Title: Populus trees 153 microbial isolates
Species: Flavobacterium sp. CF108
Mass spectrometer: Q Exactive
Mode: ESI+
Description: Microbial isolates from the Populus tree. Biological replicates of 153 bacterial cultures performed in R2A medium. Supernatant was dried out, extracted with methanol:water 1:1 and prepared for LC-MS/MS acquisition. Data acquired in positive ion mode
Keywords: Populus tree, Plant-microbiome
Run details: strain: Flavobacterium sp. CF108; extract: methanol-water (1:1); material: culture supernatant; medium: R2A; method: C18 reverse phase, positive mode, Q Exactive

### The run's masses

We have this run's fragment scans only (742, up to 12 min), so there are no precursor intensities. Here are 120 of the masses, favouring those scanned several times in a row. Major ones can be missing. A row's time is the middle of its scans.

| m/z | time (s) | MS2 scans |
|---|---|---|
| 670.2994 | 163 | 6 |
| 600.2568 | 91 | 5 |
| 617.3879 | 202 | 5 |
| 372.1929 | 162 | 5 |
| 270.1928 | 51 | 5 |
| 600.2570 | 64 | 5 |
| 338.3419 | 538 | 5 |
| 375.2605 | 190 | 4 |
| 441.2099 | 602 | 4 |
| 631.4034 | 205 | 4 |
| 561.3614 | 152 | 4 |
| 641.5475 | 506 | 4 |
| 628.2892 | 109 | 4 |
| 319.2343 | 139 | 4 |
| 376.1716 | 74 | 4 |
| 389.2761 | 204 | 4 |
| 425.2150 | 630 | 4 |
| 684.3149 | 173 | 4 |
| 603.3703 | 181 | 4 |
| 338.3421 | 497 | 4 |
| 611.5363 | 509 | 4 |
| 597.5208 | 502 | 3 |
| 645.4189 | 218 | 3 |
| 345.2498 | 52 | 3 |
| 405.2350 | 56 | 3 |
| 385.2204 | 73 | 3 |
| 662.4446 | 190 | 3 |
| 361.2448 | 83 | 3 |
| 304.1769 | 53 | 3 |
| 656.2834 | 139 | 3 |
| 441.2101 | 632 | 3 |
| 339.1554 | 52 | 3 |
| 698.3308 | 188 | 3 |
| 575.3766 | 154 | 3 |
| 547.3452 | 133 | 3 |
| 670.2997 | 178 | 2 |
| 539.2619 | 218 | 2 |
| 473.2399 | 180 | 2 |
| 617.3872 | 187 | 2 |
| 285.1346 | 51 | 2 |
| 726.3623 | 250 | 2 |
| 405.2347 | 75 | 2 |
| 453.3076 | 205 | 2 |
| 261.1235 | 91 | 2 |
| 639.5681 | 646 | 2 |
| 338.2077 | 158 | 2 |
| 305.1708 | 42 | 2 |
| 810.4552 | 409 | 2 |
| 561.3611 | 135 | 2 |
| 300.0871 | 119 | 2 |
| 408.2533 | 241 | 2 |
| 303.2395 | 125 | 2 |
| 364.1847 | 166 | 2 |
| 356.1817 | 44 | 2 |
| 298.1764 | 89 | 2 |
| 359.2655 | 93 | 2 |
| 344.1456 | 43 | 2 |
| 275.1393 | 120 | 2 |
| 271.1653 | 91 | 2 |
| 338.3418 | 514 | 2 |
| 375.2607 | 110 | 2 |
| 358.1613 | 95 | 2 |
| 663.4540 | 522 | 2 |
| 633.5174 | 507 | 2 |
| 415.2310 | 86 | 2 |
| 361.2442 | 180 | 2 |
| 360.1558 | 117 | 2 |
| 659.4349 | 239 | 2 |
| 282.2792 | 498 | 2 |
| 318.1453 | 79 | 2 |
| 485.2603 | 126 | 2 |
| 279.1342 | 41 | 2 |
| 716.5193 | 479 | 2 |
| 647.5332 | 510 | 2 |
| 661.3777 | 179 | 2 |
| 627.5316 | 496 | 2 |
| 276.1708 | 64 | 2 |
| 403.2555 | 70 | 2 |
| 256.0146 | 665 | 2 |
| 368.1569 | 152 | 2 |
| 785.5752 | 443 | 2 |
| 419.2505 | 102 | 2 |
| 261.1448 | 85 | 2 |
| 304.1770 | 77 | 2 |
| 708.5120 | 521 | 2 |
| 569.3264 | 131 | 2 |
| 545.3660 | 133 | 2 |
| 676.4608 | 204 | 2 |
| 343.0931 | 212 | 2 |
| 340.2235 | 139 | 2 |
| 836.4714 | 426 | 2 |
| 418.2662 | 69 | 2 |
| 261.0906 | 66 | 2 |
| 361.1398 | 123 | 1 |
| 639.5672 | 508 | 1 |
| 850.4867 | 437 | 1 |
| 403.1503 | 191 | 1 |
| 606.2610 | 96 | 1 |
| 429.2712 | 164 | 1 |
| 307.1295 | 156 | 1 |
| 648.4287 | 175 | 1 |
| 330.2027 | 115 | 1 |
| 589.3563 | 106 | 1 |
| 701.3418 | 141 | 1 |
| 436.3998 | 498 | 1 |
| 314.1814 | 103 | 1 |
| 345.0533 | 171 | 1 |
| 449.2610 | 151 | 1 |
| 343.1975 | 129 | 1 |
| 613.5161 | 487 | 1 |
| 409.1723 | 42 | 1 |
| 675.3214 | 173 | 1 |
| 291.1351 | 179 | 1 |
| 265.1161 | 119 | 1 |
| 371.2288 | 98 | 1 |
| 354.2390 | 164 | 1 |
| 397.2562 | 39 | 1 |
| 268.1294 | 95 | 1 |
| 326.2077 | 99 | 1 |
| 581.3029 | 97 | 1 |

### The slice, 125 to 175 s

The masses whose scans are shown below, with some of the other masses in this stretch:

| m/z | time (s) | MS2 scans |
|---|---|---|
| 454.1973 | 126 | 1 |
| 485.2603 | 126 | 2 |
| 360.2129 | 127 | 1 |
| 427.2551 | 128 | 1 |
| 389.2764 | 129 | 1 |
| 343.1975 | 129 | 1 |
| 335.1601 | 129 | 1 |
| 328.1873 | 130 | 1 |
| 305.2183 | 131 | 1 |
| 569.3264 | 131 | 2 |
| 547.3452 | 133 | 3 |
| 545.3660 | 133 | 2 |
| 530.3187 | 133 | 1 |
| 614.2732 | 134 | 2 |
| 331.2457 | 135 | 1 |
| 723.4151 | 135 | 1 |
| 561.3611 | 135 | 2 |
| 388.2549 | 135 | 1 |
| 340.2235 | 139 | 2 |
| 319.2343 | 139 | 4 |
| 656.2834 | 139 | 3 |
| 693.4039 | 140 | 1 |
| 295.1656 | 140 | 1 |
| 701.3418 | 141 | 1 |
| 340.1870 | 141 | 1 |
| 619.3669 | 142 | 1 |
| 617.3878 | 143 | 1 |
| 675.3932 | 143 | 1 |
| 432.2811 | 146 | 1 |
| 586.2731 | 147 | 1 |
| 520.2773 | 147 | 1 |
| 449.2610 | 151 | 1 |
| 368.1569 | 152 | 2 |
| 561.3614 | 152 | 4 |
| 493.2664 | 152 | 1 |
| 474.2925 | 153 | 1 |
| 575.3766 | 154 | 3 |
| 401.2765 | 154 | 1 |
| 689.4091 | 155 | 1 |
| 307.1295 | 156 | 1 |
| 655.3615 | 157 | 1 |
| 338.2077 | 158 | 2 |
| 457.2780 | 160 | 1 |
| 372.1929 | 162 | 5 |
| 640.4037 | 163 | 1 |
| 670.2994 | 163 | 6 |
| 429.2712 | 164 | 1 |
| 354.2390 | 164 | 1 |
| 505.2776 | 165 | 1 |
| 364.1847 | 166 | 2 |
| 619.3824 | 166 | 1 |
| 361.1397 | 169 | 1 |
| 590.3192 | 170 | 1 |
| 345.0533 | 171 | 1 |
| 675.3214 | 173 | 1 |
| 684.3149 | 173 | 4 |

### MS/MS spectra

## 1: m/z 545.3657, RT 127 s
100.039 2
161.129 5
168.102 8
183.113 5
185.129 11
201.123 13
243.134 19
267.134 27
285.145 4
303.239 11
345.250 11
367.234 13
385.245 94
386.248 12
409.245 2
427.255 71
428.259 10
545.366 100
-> [M+H]+ of C25H48N6O7; a weak lead is CC(=O)N(O)CCCCCNC(=O)CCC(=O)NCCCCCNC(=O)CCC(=O)N(O)CCCCCN or something close to it. Estimated probability 0.52.
Possible structures for C25H48N6O7 [M+H]+ (probability): CC(=O)N(O)CCCCCNC(=O)CCC(=O)NCCCCCNC(=O)CCC(=O)N(O)CCCCCN, p=28%; CC(=O)N(O)CCCCCNC(=O)CCC(=O)N(O)CCCCCNC(=O)CCC(=O)NCCCCCN, p=12%; something else, p=60%
Peaks: 161.129 = C7H17N2O2+; 168.102 = C9H14NO2+; 183.113 = C9H15N2O2+; 185.129 = C9H17N2O2+; 201.123 = C9H17N2O3+; 243.134 = C11H19N2O4+; 267.134 = C13H19N2O4+; 285.145 = C13H21N2O5+; 303.239 = C14H31N4O3+; 345.250 = C16H33N4O4+; 367.234 = C18H31N4O4+ loss of C7H18N2O3; 385.245 = C18H33N4O5+ loss of C7H16N2O2; 427.255 = C20H35N4O6+ loss of C5H14N2O; 545.366 = C25H49N6O7+ precursor

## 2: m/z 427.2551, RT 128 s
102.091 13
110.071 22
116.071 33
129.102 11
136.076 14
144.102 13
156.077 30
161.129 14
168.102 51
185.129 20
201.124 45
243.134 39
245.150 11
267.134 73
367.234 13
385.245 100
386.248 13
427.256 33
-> Ion formula probably C20H35N4O6+. Estimated probability 0.72.
Peaks: 102.091 = C5H12NO+; 110.071 = C5H8N3+; 116.071 = C5H10NO2+; 129.102 = C6H13N2O+; 136.076 = C8H10NO+; 144.102 = C7H14NO2+; 156.077 = C6H10N3O2+; 161.129 = C7H17N2O2+; 168.102 = C9H14NO2+; 185.129 = C9H17N2O2+; 201.124 = C9H17N2O3+; 243.134 = C11H19N2O4+ loss of C9H16N2O2; 245.150 = C11H21N2O4+ loss of C9H14N2O2; 267.134 = C13H19N2O4+ loss of C7H16N2O2; 367.234 = C18H31N4O4+ loss of C2H4O2; 385.245 = C18H33N4O5+ loss of C2H2O; 427.256 = C20H35N4O6+ precursor

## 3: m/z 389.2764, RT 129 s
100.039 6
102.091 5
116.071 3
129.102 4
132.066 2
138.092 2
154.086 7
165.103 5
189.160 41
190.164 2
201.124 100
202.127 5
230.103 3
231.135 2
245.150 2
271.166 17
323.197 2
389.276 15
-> [M+H]+ of C18H36N4O5; a weak lead is CCCC(=O)N(O)CCCCCNC(=O)CCC(=O)N(O)CCCCCN or something close to it. Estimated probability 0.52. Class: Fatty Acyls.
Possible structures for C18H36N4O5 [M+H]+ (probability): CCCC(=O)N(O)CCCCCNC(=O)CCC(=O)N(O)CCCCCN, p=32%; something else, p=68%
Peaks: 100.039 = C4H6NO2+; 102.091 = C5H12NO+; 154.086 = C8H12NO2+; 165.103 = C9H13N2O+; 189.160 = C9H21N2O2+; 201.124 = C9H17N2O3+ loss of C9H20N2O2; 271.166 = C13H23N2O4+ loss of C5H14N2O; 389.276 = C18H37N4O5+ precursor

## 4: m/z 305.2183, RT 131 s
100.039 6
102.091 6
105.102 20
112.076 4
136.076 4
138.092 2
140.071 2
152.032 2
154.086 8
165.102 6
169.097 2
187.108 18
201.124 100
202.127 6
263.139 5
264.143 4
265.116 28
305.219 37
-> Likely formula C13H28N4O4 ([M+H]+, ion C13H29N4O4+). Estimated probability 0.82.
Possible structures for C13H28N4O4 [M+H]+ (probability): NCCCCN(O)C(=O)CCC(=O)NCCCCCNO (in silico), p=13%; NCCCCCN(O)C(=O)CCC(=O)NCCCCNO (in silico), p=7%; something else, p=80%
Peaks: 100.039 = C4H6NO2+; 102.091 = C5H12NO+; 105.102 = C4H13N2O+; 112.076 = C6H10NO+ loss of C7H19N3O3; 154.086 = C8H12NO2+; 165.102 = C9H13N2O+; 187.108 = C8H15N2O3+ loss of C5H14N2O; 201.124 = C9H17N2O3+ loss of C4H12N2O; 305.219 = C13H29N4O4+ precursor

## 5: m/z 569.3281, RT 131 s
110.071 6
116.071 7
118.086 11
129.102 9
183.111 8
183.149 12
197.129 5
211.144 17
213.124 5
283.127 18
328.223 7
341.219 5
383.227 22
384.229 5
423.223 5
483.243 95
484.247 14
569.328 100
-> Likely formula C24H46N6O8 ([M+Na]+, ion C24H46N6NaO8+). Estimated probability 0.93. Class: Fatty Acyls.
Possible structures for C24H46N6O8 [M+Na]+ (probability): CC(=O)N(O)CCCCCNC(=O)CCC(=O)N(O)CCCCCNC(=O)CCC(=O)N(O)CCCCN, p=49%; CC(=O)N(O)CCCCN=C(O)CCC(=O)N(O)CCCCCN=C(O)CCC(=O)N(O)CCCCCN, p=6%; something else, p=45%
Peaks: 110.071 = C5H8N3+; 116.071 = C5H10NO2+; 118.086 = C5H12NO2+; 129.102 = C6H13N2O+; 183.111 = C7H16N2NaO2+; 183.149 = C10H19N2O+; 197.129 = C10H17N2O2+; 211.144 = C11H19N2O2+; 213.124 = C10H17N2O3+; 283.127 = C11H20N2NaO5+; 328.223 = C16H30N3O4+; 341.219 = C16H29N4O4+; 383.227 = C16H32N4NaO5+ loss of C8H14N2O3; 423.223 = C18H32N4NaO6+ loss of C6H14N2O2; 483.243 = C20H36N4NaO8+ loss of C4H10N2; 569.328 = C24H46N6NaO8+ precursor

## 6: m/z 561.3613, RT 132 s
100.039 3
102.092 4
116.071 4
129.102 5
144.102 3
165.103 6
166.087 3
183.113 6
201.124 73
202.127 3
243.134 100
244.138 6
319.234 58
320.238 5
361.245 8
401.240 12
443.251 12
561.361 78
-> [M+H]+, C25H48N6O8, CC(=O)N(O)CCCCCNC(=O)CCC(=O)N(O)CCCCCNC(=O)CCC(=O)N(O)CCCCCN, deferoxamine [level 2] Isomers are not excluded. Class: Organic acids and derivatives / Carboxylic acids and derivatives.
Peaks: 100.039 = C4H6NO2+; 102.092 = C5H12NO+; 144.102 = C7H14NO2+; 165.103 = C9H13N2O+; 166.087 = C9H12NO2+; 183.113 = C9H15N2O2+; 201.124 = C9H17N2O3+; 243.134 = C11H19N2O4+; 319.234 = C14H31N4O4+; 361.245 = C16H33N4O5+; 401.240 = C18H33N4O6+ loss of C7H16N2O2; 443.251 = C20H35N4O7+ loss of C5H14N2O; 561.361 = C25H49N6O8+ precursor

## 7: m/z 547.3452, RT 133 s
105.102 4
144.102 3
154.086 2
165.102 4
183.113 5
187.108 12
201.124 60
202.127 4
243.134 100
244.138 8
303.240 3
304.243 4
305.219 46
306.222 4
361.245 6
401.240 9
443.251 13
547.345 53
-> Comes out with scan 5, and the two masses fit one molecule, C24H46N6O8, as [M+Na]+ there and [M+H]+ here. Tentatively CC(=O)N(O)CCCCCNC(=O)CCC(=O)N(O)CCCCCNC(=O)CCC(=O)N(O)CCCCN (C24H46N6O8, [M+H]+). Estimated probability 0.52. Class: Fatty Acyls.
Possible structures for C24H46N6O8 [M+H]+ (probability): CC(=O)N(O)CCCCCNC(=O)CCC(=O)N(O)CCCCCNC(=O)CCC(=O)N(O)CCCCN, p=52%; something else, p=48%
Peaks: 165.102 = C9H13N2O+; 183.113 = C9H15N2O2+; 187.108 = C8H15N2O3+; 201.124 = C9H17N2O3+; 243.134 = C11H19N2O4+; 305.219 = C13H29N4O4+; 361.245 = C16H33N4O5+ loss of C8H14N2O3; 401.240 = C18H33N4O6+ loss of C6H14N2O2; 443.251 = C20H35N4O7+ loss of C4H12N2O; 547.345 = C24H47N6O8+ precursor

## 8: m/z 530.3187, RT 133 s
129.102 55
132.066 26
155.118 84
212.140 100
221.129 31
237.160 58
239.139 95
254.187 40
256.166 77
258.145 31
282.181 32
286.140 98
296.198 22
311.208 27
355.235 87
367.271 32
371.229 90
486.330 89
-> Ion formula probably C24H44N5O8+. Estimated probability 0.65.
Peaks: 129.102 = C6H13N2O+; 132.066 = C5H10NO3+; 155.118 = C8H15N2O+; 212.140 = C10H18N3O2+; 221.129 = C12H17N2O2+; 237.160 = C13H21N2O2+; 239.139 = C12H19N2O3+; 254.187 = C13H24N3O2+; 256.166 = C12H22N3O3+; 258.145 = C11H20N3O4+; 282.181 = C14H24N3O3+; 286.140 = C12H20N3O5+; 311.208 = C15H27N4O3+; 355.235 = C17H31N4O4+ loss of C7H13NO4; 367.271 = C19H35N4O3+ loss of C5H9NO5; 371.229 = C17H31N4O5+ loss of C7H13NO3; 486.330 = C23H44N5O6+ loss of CO2

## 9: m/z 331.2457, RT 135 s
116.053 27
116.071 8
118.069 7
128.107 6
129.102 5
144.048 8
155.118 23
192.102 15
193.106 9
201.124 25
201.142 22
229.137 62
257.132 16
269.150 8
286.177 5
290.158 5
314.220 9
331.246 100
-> Precursor loses NH3 to 314.220. Fragments with one fitting formula: 155.118 C8H15N2O+, 129.102 C6H13N2O+, 128.107 C7H14NO+, 116.071 C5H10NO2+.

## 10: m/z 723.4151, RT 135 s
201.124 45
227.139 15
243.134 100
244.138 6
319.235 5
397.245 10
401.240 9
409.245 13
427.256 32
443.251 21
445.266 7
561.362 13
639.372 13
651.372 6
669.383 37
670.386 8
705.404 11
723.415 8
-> [M+H]+ of C31H58N6O13; a weak lead is CC(=O)N(O)CCCCCNC(=O)CCC(=O)N(O)CCCCCNC(=O)CCC(=O)N(O)CCCCCNCC1(O)OC(CO)C(O)C1O or something close to it. Estimated probability 0.52. Class: Organooxygen compounds.
Possible structures for C31H58N6O13 [M+H]+ (probability): CC(=O)N(O)CCCCCNC(=O)CCC(=O)N(O)CCCCCNC(=O)CCC(=O)N(O)CCCCCNCC1(O)OC(CO)C(O)C1O, p=39%; something else, p=61%
Peaks: 201.124 = C9H17N2O3+; 227.139 = C11H19N2O3+; 243.134 = C11H19N2O4+; 319.235 = C14H31N4O4+; 397.245 = C19H33N4O5+; 401.240 = C18H33N4O6+; 409.245 = C20H33N4O5+; 427.256 = C20H35N4O6+; 443.251 = C20H35N4O7+; 561.362 = C25H49N6O8+ loss of C6H10O5; 669.383 = C31H53N6O10+ loss of 3 H2O; 705.404 = C31H57N6O12+ loss of H2O; 723.415 = C31H59N6O13+ precursor

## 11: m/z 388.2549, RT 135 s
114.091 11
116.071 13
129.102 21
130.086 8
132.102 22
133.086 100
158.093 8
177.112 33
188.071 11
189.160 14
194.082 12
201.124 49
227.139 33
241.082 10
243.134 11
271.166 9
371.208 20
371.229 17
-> Ion formula probably C16H38NO9+. This scan alone may not settle the call. Estimated probability 0.80.
Peaks: 133.086 = C6H13O3+; 177.112 = C8H17O4+; 194.082 = C10H12NO3+; 371.229 = C16H35O9+ loss of NH3

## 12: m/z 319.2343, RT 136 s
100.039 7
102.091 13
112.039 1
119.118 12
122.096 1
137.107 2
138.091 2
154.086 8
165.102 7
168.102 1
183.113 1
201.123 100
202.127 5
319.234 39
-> Ion formula C14H31N4O4+; adduct and structure open. Possibly formed in the source. Estimated probability 0.93.
Peaks: 100.039 = C4H6NO2+; 102.091 = C5H12NO+; 119.118 = C5H15N2O+; 154.086 = C8H12NO2+; 165.102 = C9H13N2O+; 201.123 = C9H17N2O3+ loss of C5H14N2O; 319.234 = C14H31N4O4+ precursor

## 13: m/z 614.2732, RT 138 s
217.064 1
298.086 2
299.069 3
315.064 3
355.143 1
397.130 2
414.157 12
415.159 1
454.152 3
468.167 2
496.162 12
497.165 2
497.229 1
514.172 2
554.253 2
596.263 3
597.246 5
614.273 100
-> Formula only (level 4): C29H36FN7O7, [M+H]+.
Peaks: 217.064 = C9H6FN6+; 299.069 = C13H8FN6O2+; 315.064 = C13H8FN6O3+; 397.130 = C20H18FN4O4+; 414.157 = C20H21FN5O4+; 454.152 = C22H21FN5O5+ loss of C7H16N2O2; 496.162 = C24H23FN5O6+ loss of C5H14N2O; 514.172 = C24H25FN5O7+ loss of C5H12N2; 554.253 = C27H33FN7O5+ loss of C2H4O2; 596.263 = C29H35FN7O6+ loss of H2O; 597.246 = C29H34FN6O7+ loss of NH3; 614.273 = C29H37FN7O7+ precursor

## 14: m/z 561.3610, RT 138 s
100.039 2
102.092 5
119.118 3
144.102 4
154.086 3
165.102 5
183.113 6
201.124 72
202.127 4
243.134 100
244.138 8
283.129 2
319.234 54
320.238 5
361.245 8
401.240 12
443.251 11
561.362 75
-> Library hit: deferoxamine; C25H48N6O8; [M+H]+; CC(=O)N(O)CCCCCNC(=O)CCC(=O)N(O)CCCCCNC(=O)CCC(=O)N(O)CCCCCN. Belongs to Organic acids and derivatives > Carboxylic acids and derivatives.
Peaks: 100.039 = C4H6NO2+; 102.092 = C5H12NO+; 119.118 = C5H15N2O+; 144.102 = C7H14NO2+; 154.086 = C8H12NO2+; 165.102 = C9H13N2O+; 183.113 = C9H15N2O2+; 201.124 = C9H17N2O3+; 243.134 = C11H19N2O4+; 283.129 = C13H19N2O5+; 319.234 = C14H31N4O4+; 361.245 = C16H33N4O5+; 401.240 = C18H33N4O6+ loss of C7H16N2O2; 443.251 = C20H35N4O7+ loss of C5H14N2O; 561.362 = C25H49N6O8+ precursor

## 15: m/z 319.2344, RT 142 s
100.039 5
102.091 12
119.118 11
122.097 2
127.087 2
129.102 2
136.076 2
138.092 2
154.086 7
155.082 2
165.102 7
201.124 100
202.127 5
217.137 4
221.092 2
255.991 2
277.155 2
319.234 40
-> Likely formula C14H30N4O4 ([M+H]+, ion C14H31N4O4+). Estimated probability 0.91.
Possible structures for C14H30N4O4 [M+H]+ (probability): NCCCCCN(O)C(=O)CCC(=O)NCCCCCNO (in silico), p=15%; NCCCCCN(O)C(=O)CCC(=O)N(O)CCCCCN (in silico), p=6%; something else, p=79%
Peaks: 100.039 = C4H6NO2+; 102.091 = C5H12NO+; 119.118 = C5H15N2O+; 154.086 = C8H12NO2+; 165.102 = C9H13N2O+; 201.124 = C9H17N2O3+ loss of C5H14N2O; 319.234 = C14H31N4O4+ precursor

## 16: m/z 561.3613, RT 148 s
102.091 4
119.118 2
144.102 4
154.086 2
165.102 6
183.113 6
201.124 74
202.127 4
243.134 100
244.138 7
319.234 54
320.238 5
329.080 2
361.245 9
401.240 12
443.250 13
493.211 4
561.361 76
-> [M+H]+, C25H48N6O8, CC(=O)N(O)CCCCCNC(=O)CCC(=O)N(O)CCCCCNC(=O)CCC(=O)N(O)CCCCCN, deferoxamine [level 2] A positional isomer or stereoisomer could give the same spectrum.
Peaks: 102.091 = C5H12NO+; 119.118 = C5H15N2O+; 144.102 = C7H14NO2+; 154.086 = C8H12NO2+; 165.102 = C9H13N2O+; 183.113 = C9H15N2O2+; 201.124 = C9H17N2O3+; 243.134 = C11H19N2O4+; 319.234 = C14H31N4O4+; 361.245 = C16H33N4O5+; 401.240 = C18H33N4O6+ loss of C7H16N2O2; 443.250 = C20H35N4O7+ loss of C5H14N2O; 561.361 = C25H49N6O8+ precursor

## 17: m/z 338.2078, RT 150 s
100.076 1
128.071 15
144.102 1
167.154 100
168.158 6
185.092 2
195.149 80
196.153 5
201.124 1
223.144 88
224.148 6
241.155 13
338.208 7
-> Likely formula C17H27N3O4 ([M+H]+, ion C17H28N3O4+). Estimated probability 0.89. Class: Carboxylic acids and derivatives.
Peaks: 128.071 = C6H10NO2+; 167.154 = C10H19N2+ loss of C7H9NO4; 195.149 = C11H19N2O+ loss of C6H9NO3; 223.144 = C12H19N2O2+ loss of C5H9NO2; 241.155 = C12H21N2O3+ loss of C5H7NO; 338.208 = C17H28N3O4+ precursor

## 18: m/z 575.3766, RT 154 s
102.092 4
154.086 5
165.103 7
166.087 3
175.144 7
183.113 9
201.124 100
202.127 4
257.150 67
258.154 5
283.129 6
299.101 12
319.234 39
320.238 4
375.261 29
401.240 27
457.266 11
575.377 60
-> Level 3: related to the [M+H]+ ion of deferoxamine, CC(=O)N(O)CCCCCNC(=O)CCC(=O)N(O)CCCCCNC(=O)CCC(=O)N(O)CCCCCN, with +CH2 (+14.0157 Da). Formula C26H50N6O8, [M+H]+. Probably one more CH2 (methylated form or homolog); the site is not known. The link is tentative.
Peaks: 102.092 = C5H12NO+; 154.086 = C8H12NO2+; 165.103 = C9H13N2O+; 166.087 = C9H12NO2+; 183.113 = C9H15N2O2+; 201.124 = C9H17N2O3+; 257.150 = C12H21N2O4+; 283.129 = C13H19N2O5+; 319.234 = C14H31N4O4+; 375.261 = C17H35N4O5+; 401.240 = C18H33N4O6+ loss of C8H18N2O2; 457.266 = C21H37N4O7+ loss of C5H14N2O; 575.377 = C26H51N6O8+ precursor

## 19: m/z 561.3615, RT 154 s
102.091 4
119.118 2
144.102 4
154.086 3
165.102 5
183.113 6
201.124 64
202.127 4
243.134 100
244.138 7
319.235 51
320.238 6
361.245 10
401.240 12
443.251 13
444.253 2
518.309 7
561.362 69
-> [M+H]+, C25H48N6O8, ON(CCCCCNC(=O)CCC(=O)N(O)CCCCCNC(=O)CCC(=O)N(O)CCCCCN)C(C)=O, deferoxamine [level 2] A positional isomer or stereoisomer could give the same spectrum. Compound class: Organic acids and derivatives > Carboxylic acids and derivatives.
Peaks: 102.091 = C5H12NO+; 119.118 = C5H15N2O+; 144.102 = C7H14NO2+; 154.086 = C8H12NO2+; 165.102 = C9H13N2O+; 183.113 = C9H15N2O2+; 201.124 = C9H17N2O3+; 243.134 = C11H19N2O4+; 319.235 = C14H31N4O4+; 361.245 = C16H33N4O5+; 401.240 = C18H33N4O6+ loss of C7H16N2O2; 443.251 = C20H35N4O7+ loss of C5H14N2O; 561.362 = C25H49N6O8+ precursor

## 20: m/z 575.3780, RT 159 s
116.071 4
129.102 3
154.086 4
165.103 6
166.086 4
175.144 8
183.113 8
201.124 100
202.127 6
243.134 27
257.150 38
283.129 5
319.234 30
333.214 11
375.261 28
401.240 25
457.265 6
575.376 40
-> Likely formula C26H50N6O8 ([M+H]+, ion C26H51N6O8+). Estimated probability 0.97. Class: Fatty Acyls.
Possible structures for C26H50N6O8 [M+H]+ (probability): CCC(=O)N(O)CCCCCNC(=O)CCC(=O)N(O)CCCCCNC(=O)CCC(=O)N(O)CCCCCN, p=48%; CC(=O)N(O)CCCCCCNC(=O)CCC(=O)N(O)CCCCCNC(=O)CCC(=O)N(O)CCCCCN (in silico), p=4%; something else, p=48%
Peaks: 154.086 = C8H12NO2+; 165.103 = C9H13N2O+; 166.086 = C9H12NO2+; 175.144 = C8H19N2O2+; 183.113 = C9H15N2O2+; 201.124 = C9H17N2O3+; 243.134 = C11H19N2O4+; 257.150 = C12H21N2O4+; 283.129 = C13H19N2O5+; 319.234 = C14H31N4O4+; 333.214 = C14H29N4O5+; 375.261 = C17H35N4O5+; 401.240 = C18H33N4O6+ loss of C8H18N2O2; 457.265 = C21H37N4O7+ loss of C5H14N2O; 575.376 = C26H51N6O8+ precursor

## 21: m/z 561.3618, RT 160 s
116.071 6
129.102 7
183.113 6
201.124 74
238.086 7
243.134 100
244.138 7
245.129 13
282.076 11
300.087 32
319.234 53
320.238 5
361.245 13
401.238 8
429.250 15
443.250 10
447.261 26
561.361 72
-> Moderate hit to deferoxamine, CC(=O)N(O)CCCCCNC(=O)CCC(=O)N(O)CCCCCNC(=O)CCC(=O)N(O)CCCCCN; C25H48N6O8 as [M+H]+. The formula is firmer than the structure.
Peaks: 183.113 = C9H15N2O2+; 201.124 = C9H17N2O3+; 243.134 = C11H19N2O4+; 245.129 = C14H17N2O2+; 319.234 = C14H31N4O4+; 361.245 = C16H33N4O5+; 443.250 = C20H35N4O7+ loss of C5H14N2O; 561.361 = C25H49N6O8+ precursor

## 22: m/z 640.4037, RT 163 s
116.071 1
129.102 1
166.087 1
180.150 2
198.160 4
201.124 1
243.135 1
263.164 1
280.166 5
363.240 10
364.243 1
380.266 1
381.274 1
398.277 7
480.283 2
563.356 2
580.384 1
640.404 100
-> Fragments with one fitting formula: 166.087 C9H12NO2+, 129.102 C6H13N2O+, 116.071 C5H10NO2+. Candidate ion formulas, none certain: C30H54N7O8+ 0.17.

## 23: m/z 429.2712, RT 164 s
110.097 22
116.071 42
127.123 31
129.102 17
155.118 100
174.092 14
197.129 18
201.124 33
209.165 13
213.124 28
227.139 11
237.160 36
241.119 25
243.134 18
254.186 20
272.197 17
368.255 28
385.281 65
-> Ion formula probably C20H37N4O6+. Estimated probability 0.64.
Peaks: 110.097 = C7H12N+; 116.071 = C5H10NO2+; 127.123 = C7H15N2+; 129.102 = C6H13N2O+; 155.118 = C8H15N2O+; 174.092 = C11H12NO+; 197.129 = C10H17N2O2+; 201.124 = C9H17N2O3+; 209.165 = C12H21N2O+; 213.124 = C10H17N2O3+; 227.139 = C11H19N2O3+; 237.160 = C13H21N2O2+ loss of C7H16N2O4; 241.119 = C11H17N2O4+ loss of C9H20N2O2; 243.134 = C11H19N2O4+ loss of C9H18N2O2; 254.186 = C13H24N3O2+ loss of C7H13NO4; 272.197 = C13H26N3O3+ loss of C7H11NO3; 368.255 = C19H34N3O4+ loss of CH3NO2; 385.281 = C19H37N4O4+ loss of CO2

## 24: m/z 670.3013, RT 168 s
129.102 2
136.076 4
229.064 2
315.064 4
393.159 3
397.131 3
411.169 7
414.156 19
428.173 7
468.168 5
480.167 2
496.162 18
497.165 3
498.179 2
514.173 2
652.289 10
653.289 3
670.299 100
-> Best formula C32H40FN7O8 as [M+H]+; not identified further.
Peaks: 129.102 = C6H13N2O+; 229.064 = C10H6FN6+; 315.064 = C13H8FN6O3+; 397.131 = C20H18FN4O4+; 468.168 = C23H23FN5O5+; 480.167 = C24H23FN5O5+ loss of C8H18N2O3; 496.162 = C24H23FN5O6+ loss of C8H18N2O2; 498.179 = C24H25FN5O6+ loss of C8H16N2O2; 514.173 = C24H25FN5O7+ loss of C8H16N2O; 652.289 = C32H39FN7O7+ loss of H2O; 670.299 = C32H41FN7O8+ precursor

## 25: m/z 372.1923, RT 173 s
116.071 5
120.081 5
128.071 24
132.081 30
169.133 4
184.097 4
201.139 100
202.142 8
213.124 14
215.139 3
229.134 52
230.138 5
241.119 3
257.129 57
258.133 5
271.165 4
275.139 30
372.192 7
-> Likely formula C20H25N3O4 ([M+H]+, ion C20H26N3O4+). Estimated probability 0.97. Class: Carboxylic acids and derivatives.
Peaks: 116.071 = C5H10NO2+; 120.081 = C8H10N+; 128.071 = C6H10NO2+; 132.081 = C9H10N+; 201.139 = C13H17N2+ loss of C7H9NO4; 213.124 = C10H17N2O3+ loss of C10H9NO; 229.134 = C14H17N2O+ loss of C6H9NO3; 257.129 = C15H17N2O2+ loss of C5H9NO2; 275.139 = C15H19N2O3+ loss of C5H7NO; 372.192 = C20H26N3O4+ precursor

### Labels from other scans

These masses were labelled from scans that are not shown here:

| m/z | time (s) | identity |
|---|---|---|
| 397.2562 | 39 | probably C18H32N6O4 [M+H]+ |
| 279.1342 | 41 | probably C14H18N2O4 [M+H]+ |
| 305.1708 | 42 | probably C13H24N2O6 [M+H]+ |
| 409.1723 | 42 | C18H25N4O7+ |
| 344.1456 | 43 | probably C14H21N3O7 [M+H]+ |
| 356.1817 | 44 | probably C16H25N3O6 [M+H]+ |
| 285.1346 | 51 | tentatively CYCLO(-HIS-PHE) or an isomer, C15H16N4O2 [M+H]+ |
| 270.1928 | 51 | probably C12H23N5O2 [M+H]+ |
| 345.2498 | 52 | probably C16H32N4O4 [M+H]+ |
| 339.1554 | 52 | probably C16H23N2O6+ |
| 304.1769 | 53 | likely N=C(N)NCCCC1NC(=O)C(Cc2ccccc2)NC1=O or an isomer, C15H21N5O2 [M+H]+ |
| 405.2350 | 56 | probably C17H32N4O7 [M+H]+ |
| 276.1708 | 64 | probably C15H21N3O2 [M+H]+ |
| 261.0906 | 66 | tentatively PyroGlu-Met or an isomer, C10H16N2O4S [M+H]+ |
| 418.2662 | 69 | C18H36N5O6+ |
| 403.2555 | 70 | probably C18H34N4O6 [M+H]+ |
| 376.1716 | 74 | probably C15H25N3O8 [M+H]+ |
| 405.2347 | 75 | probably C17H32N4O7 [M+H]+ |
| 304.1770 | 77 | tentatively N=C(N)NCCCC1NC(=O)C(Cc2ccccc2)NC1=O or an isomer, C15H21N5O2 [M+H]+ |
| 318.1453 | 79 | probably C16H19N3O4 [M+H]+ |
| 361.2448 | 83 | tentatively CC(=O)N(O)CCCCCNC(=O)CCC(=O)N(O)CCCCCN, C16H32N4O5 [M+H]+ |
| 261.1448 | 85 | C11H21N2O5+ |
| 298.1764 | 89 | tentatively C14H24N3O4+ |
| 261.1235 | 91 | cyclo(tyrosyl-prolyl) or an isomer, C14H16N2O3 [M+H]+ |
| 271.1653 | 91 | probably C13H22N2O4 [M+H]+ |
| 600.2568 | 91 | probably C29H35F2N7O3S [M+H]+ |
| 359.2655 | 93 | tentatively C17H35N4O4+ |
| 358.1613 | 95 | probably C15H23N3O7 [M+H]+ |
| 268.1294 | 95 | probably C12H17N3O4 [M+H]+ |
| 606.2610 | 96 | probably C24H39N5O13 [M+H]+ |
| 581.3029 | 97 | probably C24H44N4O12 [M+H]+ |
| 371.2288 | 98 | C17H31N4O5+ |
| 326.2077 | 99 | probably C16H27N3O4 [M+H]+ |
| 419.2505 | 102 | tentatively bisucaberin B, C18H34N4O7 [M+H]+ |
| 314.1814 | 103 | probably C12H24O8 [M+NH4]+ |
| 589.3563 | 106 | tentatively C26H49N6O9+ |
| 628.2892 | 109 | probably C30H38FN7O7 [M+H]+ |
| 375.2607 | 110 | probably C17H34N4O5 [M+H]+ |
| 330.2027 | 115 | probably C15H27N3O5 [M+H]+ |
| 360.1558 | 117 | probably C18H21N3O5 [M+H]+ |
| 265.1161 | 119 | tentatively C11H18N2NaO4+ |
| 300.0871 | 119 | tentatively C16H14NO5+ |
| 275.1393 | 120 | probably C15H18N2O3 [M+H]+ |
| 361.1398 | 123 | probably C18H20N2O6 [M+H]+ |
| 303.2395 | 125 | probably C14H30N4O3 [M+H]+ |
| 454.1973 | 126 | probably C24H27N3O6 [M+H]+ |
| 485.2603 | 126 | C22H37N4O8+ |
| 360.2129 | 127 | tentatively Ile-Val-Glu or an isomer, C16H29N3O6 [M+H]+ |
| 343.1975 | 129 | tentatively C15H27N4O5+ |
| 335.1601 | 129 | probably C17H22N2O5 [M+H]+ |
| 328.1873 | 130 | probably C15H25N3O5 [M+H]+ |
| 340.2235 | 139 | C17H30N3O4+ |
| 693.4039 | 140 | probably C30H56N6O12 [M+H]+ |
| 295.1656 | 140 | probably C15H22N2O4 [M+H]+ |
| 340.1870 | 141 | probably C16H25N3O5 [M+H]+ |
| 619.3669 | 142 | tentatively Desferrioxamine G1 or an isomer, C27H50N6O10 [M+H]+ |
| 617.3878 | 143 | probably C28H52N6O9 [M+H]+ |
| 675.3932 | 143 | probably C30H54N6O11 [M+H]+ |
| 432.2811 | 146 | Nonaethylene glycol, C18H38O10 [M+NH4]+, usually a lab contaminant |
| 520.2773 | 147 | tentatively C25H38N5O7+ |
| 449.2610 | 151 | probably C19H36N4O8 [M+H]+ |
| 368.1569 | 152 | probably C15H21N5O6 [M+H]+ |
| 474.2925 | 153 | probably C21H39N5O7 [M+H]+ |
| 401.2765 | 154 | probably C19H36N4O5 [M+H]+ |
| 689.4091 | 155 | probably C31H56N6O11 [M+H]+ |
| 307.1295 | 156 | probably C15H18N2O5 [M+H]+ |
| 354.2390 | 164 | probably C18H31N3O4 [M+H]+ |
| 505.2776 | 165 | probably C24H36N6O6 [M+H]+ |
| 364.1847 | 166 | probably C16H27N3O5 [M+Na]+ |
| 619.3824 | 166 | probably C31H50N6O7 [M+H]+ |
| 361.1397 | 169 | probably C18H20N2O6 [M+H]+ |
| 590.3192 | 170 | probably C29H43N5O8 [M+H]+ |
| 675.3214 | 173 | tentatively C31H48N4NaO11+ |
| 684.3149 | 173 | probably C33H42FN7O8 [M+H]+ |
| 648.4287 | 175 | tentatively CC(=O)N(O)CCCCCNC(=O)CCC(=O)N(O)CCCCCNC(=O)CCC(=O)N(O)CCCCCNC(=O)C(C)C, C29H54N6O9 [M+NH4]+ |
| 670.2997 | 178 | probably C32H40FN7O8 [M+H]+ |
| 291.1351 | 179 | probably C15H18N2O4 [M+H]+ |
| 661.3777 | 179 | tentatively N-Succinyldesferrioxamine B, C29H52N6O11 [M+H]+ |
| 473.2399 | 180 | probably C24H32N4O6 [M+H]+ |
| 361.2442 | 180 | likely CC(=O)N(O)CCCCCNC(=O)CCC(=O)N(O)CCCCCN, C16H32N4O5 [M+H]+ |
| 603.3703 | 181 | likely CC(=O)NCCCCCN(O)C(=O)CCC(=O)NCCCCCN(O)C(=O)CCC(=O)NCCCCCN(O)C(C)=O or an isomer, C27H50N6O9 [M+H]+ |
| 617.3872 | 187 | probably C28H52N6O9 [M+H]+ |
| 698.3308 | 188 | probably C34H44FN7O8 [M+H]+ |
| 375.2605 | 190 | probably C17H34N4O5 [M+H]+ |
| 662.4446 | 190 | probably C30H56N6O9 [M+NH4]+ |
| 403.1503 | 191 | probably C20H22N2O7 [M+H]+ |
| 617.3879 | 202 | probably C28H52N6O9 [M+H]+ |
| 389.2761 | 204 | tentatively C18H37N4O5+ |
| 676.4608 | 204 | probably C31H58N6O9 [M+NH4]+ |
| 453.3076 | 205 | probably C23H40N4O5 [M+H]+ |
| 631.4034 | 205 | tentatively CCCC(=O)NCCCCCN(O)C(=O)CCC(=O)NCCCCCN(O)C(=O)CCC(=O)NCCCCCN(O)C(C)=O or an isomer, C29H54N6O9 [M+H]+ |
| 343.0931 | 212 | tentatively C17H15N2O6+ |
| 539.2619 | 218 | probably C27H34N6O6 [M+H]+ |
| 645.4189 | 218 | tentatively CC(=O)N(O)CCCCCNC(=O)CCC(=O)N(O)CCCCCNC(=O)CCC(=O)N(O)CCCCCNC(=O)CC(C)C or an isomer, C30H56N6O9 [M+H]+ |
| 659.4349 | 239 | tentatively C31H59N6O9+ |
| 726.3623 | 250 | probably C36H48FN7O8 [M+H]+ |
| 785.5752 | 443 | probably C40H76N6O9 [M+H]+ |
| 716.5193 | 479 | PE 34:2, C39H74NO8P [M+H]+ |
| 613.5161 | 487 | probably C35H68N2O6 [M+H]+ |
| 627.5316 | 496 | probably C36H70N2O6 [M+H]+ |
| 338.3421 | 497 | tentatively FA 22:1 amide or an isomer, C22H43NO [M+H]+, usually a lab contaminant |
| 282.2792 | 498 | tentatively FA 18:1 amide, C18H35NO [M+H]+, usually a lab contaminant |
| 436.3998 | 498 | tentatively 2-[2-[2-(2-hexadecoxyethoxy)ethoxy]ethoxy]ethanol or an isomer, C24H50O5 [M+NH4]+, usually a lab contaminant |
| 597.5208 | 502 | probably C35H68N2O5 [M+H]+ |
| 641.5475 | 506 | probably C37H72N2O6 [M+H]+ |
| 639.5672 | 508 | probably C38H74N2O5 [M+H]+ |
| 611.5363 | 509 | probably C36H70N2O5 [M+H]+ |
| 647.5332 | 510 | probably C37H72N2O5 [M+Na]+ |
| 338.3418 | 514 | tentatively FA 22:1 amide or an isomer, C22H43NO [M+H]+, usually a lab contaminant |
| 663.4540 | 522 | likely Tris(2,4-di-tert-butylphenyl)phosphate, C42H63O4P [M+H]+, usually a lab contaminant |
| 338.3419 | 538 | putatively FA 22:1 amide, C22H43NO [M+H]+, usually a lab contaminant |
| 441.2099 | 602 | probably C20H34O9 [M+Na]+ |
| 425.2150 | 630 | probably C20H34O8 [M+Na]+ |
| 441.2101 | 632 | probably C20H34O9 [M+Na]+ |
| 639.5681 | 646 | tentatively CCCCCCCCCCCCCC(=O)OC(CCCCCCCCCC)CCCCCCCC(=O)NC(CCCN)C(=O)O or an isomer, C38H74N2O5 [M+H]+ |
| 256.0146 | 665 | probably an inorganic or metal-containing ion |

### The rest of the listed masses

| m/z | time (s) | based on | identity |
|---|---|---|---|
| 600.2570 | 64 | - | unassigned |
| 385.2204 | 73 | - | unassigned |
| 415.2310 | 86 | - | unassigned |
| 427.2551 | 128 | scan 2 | tentatively C20H35N4O6+ |
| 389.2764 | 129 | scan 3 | tentatively CCCC(=O)N(O)CCCCCNC(=O)CCC(=O)N(O)CCCCCN or an isomer, C18H36N4O5 [M+H]+ |
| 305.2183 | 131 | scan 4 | probably C13H28N4O4 [M+H]+ |
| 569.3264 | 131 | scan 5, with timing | probably [M+Na]+ of the molecule that gives 547.3452 (C24H46N6O8) |
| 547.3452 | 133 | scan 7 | tentatively CC(=O)N(O)CCCCCNC(=O)CCC(=O)N(O)CCCCCNC(=O)CCC(=O)N(O)CCCCN, C24H46N6O8 [M+H]+ |
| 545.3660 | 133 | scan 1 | tentatively CC(=O)N(O)CCCCCNC(=O)CCC(=O)NCCCCCNC(=O)CCC(=O)N(O)CCCCCN or an isomer, C25H48N6O7 [M+H]+ |
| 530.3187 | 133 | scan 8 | tentatively C24H44N5O8+ |
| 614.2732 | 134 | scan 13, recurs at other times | probably C29H36FN7O7 [M+H]+ (perhaps background, or a peak's tail) |
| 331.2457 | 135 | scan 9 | unassigned |
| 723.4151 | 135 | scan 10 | tentatively CC(=O)N(O)CCCCCNC(=O)CCC(=O)N(O)CCCCCNC(=O)CCC(=O)N(O)CCCCCNCC1(O)OC(CO)C(O)C1O or an isomer, C31H58N6O13 [M+H]+ |
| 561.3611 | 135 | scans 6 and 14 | putatively deferoxamine, C25H48N6O8 [M+H]+ |
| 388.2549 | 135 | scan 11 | tentatively C16H38NO9+ |
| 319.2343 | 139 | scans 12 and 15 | probably C14H30N4O4 [M+H]+ |
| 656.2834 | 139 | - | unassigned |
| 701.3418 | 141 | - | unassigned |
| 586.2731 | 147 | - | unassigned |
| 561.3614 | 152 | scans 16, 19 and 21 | putatively deferoxamine, C25H48N6O8 [M+H]+ |
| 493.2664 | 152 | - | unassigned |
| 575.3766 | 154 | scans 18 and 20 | probably C26H50N6O8 [M+H]+ |
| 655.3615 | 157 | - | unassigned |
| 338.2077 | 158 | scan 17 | probably C17H27N3O4 [M+H]+ |
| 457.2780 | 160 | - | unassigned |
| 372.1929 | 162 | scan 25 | probably C20H25N3O4 [M+H]+ |
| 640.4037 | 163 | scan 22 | unassigned |
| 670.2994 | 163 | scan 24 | probably C32H40FN7O8 [M+H]+ |
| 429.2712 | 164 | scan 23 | tentatively C20H37N4O6+ |
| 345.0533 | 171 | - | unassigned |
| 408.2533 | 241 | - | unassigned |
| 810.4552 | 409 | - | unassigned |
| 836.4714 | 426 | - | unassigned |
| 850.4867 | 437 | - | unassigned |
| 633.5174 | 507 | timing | probably [M+Na]+ of the molecule that gives 611.5363 (C36H70N2O5) |
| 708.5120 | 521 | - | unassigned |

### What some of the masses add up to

- At 133 s, 2 masses probably come from one molecule, tentatively CC(=O)N(O)CCCCCNC(=O)CCC(=O)N(O)CCCCCNC(=O)CCC(=O)N(O)CCCCN (C24H46N6O8): 547.3452 [M+H]+ and 569.3264 [M+Na]+.
- At 509 s, 2 masses probably come from one molecule, C36H70N2O5: 611.5363 [M+H]+ and 633.5174 [M+Na]+.